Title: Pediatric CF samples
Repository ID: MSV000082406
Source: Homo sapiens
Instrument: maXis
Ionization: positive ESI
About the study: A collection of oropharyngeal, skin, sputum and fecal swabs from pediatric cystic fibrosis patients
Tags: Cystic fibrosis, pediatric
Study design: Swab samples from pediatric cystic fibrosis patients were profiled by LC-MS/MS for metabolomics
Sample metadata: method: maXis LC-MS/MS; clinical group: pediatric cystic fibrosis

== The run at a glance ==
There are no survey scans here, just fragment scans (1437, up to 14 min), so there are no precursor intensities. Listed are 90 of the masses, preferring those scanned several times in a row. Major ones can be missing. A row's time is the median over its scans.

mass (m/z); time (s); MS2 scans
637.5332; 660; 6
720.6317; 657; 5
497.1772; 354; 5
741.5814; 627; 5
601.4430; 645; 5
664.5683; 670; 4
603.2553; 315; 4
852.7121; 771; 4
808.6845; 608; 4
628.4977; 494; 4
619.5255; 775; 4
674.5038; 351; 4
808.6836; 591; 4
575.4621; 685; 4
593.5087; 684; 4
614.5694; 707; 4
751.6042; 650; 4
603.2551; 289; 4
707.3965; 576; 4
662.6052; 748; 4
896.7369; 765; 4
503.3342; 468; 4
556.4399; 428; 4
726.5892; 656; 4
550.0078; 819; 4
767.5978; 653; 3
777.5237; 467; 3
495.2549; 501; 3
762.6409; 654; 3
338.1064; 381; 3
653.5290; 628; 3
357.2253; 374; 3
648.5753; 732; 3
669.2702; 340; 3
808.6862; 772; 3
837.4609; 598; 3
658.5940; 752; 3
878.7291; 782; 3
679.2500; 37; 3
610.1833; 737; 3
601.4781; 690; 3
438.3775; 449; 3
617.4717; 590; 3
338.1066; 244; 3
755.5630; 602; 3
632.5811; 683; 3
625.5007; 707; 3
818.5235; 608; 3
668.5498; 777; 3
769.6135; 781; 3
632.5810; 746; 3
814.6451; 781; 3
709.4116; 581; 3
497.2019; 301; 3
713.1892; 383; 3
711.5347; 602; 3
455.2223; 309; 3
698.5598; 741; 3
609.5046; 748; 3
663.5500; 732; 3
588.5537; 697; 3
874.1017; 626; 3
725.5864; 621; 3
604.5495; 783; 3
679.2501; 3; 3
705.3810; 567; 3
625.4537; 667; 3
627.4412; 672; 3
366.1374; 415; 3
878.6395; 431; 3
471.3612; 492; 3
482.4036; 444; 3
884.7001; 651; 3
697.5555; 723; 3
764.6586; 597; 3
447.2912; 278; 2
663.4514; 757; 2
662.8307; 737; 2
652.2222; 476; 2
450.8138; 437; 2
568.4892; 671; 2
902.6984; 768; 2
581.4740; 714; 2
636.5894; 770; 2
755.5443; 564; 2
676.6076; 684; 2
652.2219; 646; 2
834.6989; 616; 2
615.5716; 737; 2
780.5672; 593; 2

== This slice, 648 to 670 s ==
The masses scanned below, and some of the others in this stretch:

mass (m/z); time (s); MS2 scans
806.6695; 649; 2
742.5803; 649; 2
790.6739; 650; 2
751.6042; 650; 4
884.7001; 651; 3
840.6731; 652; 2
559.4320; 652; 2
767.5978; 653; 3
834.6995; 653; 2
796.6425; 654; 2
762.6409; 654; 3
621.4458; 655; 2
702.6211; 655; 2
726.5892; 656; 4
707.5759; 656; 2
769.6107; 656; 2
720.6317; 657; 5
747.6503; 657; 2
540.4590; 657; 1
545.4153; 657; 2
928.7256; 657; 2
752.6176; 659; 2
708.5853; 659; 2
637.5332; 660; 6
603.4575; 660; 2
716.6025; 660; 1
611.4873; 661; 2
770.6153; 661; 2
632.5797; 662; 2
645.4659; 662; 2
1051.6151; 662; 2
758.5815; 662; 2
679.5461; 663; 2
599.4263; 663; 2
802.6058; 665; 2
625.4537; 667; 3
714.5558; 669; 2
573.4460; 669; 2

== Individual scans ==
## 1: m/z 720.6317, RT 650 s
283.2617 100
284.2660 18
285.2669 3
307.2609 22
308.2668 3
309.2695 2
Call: [M+NH4]+ of C41H82O8; a weak lead is CCCCCCCCCCCCCCCC(=O)OCCOCCOCCOCCOCCOCCOCCCCCCCCCCCCC or something close to it.
Assigned peaks:
  283.2617 C18H35O2+
  307.2609 C20H35O2+

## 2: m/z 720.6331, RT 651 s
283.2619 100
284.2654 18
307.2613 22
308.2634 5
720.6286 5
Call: [M+NH4]+ of C41H82O8; a weak lead is CCCCCCCCCCCCCCCC(=O)OCCOCCOCCOCCOCCOCCOCCCCCCCCCCCCC or something close to it.
Assigned peaks:
  283.2619 C18H35O2+
  307.2613 C20H35O2+
  720.6286 C41H86NO8+ precursor

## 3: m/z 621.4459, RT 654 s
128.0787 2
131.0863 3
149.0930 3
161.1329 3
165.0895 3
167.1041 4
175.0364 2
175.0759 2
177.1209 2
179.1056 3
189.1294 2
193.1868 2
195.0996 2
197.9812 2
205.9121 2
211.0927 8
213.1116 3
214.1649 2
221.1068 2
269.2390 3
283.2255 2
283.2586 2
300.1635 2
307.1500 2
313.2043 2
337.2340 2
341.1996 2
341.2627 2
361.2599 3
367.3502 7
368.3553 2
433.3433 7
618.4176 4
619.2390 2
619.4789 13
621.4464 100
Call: Ion formula probably C38H62NaO5+. This ion alone may not settle the call.

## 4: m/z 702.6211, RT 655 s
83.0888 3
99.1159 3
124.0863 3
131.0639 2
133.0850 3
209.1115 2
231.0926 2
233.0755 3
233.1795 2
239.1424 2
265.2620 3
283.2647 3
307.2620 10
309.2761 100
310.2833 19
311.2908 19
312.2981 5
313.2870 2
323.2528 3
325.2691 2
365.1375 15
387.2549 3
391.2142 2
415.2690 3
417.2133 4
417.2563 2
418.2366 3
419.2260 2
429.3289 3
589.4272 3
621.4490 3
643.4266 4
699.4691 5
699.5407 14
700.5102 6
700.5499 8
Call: Ion formula probably C41H84NO7+. This ion alone may not settle the call.

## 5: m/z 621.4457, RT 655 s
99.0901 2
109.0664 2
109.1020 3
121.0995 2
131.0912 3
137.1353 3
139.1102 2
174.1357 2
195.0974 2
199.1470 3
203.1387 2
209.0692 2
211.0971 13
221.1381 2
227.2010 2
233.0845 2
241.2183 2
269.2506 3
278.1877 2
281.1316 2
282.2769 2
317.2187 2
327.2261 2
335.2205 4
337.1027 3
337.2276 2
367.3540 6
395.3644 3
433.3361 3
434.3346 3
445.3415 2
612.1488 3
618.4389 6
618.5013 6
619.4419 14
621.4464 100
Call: Ion formula probably C38H62NaO5+. This ion alone may not settle the call.

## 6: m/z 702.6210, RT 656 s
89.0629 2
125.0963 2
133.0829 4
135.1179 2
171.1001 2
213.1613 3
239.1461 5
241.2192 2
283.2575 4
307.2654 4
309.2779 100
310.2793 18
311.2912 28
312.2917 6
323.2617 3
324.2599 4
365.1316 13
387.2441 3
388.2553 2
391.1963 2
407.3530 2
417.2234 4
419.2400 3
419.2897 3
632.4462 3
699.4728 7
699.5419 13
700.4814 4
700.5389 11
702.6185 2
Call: Ion formula probably C41H84NO7+.
Assigned peaks:
  309.2779 C20H37O2+
  702.6185 C41H84NO7+ precursor

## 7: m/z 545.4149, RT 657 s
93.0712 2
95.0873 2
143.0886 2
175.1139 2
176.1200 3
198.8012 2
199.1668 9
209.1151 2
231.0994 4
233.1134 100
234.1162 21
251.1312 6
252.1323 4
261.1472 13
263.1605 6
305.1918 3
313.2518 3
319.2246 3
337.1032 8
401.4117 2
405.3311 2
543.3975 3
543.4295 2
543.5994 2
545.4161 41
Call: Likely formula C32H58O5 ([M+Na]+, ion C32H58NaO5+). A better scan would help confirm this.
Assigned peaks:
  231.0994 C12H16NaO3+
  233.1134 C12H18NaO3+
  261.1472 C16H21O3+
  263.1605 C14H24NaO3+
  545.4161 C32H58NaO5+ precursor

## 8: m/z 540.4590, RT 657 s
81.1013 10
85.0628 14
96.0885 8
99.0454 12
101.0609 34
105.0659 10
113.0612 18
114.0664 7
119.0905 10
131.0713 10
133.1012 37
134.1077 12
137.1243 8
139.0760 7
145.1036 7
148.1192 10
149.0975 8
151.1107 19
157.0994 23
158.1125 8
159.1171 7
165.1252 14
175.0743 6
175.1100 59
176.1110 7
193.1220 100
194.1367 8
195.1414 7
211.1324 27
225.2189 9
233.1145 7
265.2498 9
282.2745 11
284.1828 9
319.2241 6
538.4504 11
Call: Appears at about the same time as scan 7, and together they fit one molecule, C32H58O5, as [M+Na]+ there and [M+NH4]+ here. From this scan alone: Fragments with one fitting formula: 159.1171 C12H15+, 133.1012 C10H13+, 105.0659 C3H9N2O2+. No formula scored well. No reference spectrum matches.

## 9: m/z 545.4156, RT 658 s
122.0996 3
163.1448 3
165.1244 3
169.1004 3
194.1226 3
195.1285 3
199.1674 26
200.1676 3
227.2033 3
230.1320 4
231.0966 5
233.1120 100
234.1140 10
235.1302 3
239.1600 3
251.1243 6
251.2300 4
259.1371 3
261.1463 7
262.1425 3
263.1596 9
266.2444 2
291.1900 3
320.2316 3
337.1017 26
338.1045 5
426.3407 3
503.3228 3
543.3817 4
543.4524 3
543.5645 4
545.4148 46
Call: Ion formula probably C32H58NaO5+. A better scan would help confirm this. Some main peaks are unassigned, so the spectrum may be mixed.

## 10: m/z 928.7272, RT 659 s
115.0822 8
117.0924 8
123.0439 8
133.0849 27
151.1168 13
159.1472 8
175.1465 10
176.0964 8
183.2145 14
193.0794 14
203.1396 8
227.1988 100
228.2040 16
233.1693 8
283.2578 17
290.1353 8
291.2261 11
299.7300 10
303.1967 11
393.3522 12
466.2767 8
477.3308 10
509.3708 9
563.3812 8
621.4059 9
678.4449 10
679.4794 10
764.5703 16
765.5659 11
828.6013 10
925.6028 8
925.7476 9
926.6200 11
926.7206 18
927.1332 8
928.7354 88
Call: Fragments with one fitting formula: 123.0439 C7H7O2+. No formula scored well. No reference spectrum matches.

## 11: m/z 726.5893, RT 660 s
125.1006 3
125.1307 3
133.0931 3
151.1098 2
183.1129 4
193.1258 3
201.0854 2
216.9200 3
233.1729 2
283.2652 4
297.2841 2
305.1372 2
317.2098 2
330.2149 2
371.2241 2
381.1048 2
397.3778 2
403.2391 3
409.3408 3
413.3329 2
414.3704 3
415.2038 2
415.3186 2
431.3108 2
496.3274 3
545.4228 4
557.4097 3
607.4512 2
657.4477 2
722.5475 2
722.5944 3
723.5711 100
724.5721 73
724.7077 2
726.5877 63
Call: Ion formula probably C42H80NO8+. A better scan would help confirm this.

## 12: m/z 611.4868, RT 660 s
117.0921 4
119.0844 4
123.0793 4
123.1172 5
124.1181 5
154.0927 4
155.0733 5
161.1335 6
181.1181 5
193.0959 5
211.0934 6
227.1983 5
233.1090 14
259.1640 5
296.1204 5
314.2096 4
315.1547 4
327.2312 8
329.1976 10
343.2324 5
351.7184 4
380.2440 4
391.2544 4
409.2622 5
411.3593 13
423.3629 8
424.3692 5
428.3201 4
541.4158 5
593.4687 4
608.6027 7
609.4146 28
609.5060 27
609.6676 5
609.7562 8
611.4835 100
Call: Fragments with one fitting formula: 123.1172 C9H15+, 119.0844 C9H11+. No formula scored well. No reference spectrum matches.

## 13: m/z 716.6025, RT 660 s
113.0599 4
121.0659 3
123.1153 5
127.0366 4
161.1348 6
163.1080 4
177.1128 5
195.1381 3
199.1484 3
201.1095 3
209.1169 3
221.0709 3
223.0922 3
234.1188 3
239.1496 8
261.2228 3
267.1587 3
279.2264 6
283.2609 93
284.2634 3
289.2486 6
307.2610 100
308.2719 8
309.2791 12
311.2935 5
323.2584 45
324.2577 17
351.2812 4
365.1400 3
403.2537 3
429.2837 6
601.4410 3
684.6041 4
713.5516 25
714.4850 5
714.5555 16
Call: Ion formula probably C41H82NO8+.
Assigned peaks:
  283.2609 C18H35O2+
  307.2610 C20H35O2+
  309.2791 C20H37O2+
  311.2935 C20H39O2+
  323.2584 C20H35O3+

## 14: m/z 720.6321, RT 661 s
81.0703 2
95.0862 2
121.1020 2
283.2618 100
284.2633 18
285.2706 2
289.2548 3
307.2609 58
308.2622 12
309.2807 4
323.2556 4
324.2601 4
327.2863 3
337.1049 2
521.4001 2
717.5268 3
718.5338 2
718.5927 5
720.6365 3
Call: [M+NH4]+ of C41H82O8; a weak lead is CCCCCCCCCCCCCCCC(=O)OCCOCCOCCOCCOCCOCCOCCCCCCCCCCCCC or something close to it.
Assigned peaks:
  283.2618 C18H35O2+
  307.2609 C20H35O2+
  720.6365 C41H86NO8+ precursor

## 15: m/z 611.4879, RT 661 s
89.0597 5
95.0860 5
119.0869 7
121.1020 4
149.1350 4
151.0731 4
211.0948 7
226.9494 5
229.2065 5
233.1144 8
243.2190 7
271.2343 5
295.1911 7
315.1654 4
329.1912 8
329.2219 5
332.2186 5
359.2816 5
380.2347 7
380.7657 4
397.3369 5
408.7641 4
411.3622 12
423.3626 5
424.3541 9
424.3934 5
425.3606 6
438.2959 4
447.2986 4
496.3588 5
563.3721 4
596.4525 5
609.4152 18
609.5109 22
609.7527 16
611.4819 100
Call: Fragments with one fitting formula: 95.0860 C7H11+, 89.0597 C4H9O2+. Often a marker: 89.0597 (polyethylene glycol unit); isomers are possible. No formula scored well. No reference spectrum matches.

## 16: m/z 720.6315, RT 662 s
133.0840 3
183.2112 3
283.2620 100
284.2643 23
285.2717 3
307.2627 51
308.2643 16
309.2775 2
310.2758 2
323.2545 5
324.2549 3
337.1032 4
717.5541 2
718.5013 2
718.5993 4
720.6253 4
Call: [M+NH4]+ of C41H82O8; a weak lead is CCCCCCCCCCCCCCCC(=O)OCCOCCOCCOCCOCCOCCOCCCCCCCCCCCCC or something close to it.
Assigned peaks:
  283.2620 C18H35O2+
  307.2627 C20H35O2+
  720.6253 C41H86NO8+ precursor

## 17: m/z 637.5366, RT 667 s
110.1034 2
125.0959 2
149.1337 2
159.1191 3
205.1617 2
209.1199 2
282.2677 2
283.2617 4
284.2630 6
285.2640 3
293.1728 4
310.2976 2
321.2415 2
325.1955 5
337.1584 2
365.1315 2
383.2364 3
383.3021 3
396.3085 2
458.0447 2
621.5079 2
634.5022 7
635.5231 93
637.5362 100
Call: Ion formula probably C39H73O6+. A better scan would help confirm this.

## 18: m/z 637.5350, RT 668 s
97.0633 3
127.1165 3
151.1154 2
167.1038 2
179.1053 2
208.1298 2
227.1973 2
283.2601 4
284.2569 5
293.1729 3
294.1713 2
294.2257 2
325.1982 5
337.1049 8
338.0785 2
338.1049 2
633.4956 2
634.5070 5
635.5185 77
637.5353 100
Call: Ion formula probably C39H73O6+. A better scan would help confirm this.

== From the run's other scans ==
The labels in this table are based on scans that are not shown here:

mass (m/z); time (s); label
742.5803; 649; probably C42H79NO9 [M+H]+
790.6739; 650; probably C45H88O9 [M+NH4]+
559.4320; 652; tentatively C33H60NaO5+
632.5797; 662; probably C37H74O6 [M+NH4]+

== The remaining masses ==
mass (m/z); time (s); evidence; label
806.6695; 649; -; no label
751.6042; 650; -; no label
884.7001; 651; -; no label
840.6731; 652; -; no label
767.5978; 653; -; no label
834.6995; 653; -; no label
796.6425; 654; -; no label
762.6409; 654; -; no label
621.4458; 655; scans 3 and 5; tentatively C38H62NaO5+
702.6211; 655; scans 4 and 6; tentatively C41H84NO7+
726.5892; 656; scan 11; tentatively C42H80NO8+
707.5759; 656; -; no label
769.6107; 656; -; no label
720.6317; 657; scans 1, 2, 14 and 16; tentatively CCCCCCCCCCCCCCCC(=O)OCCOCCOCCOCCOCCOCCOCCCCCCCCCCCCC or an isomer, C41H82O8 [M+NH4]+, usually a lab contaminant
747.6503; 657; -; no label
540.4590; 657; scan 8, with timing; probably [M+NH4]+ of the molecule that gives 545.4153 (C32H58O5)
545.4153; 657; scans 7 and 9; probably C32H58O5 [M+Na]+
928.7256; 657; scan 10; no label
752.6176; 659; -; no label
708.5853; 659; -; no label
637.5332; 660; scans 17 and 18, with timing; tentatively C39H73O6+, though it may just be [M+Na]+ of the molecule that gives 632.5797 (C37H74O6)
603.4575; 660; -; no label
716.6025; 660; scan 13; tentatively C41H82NO8+
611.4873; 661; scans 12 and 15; no label
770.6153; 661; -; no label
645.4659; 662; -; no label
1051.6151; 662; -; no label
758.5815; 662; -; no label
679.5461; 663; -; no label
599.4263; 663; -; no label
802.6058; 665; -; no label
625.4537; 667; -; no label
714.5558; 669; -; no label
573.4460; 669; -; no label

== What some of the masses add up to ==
- At 657 s, 2 masses probably come from one molecule, C32H58O5: 545.4153 [M+Na]+ and 540.4590 [M+NH4]+.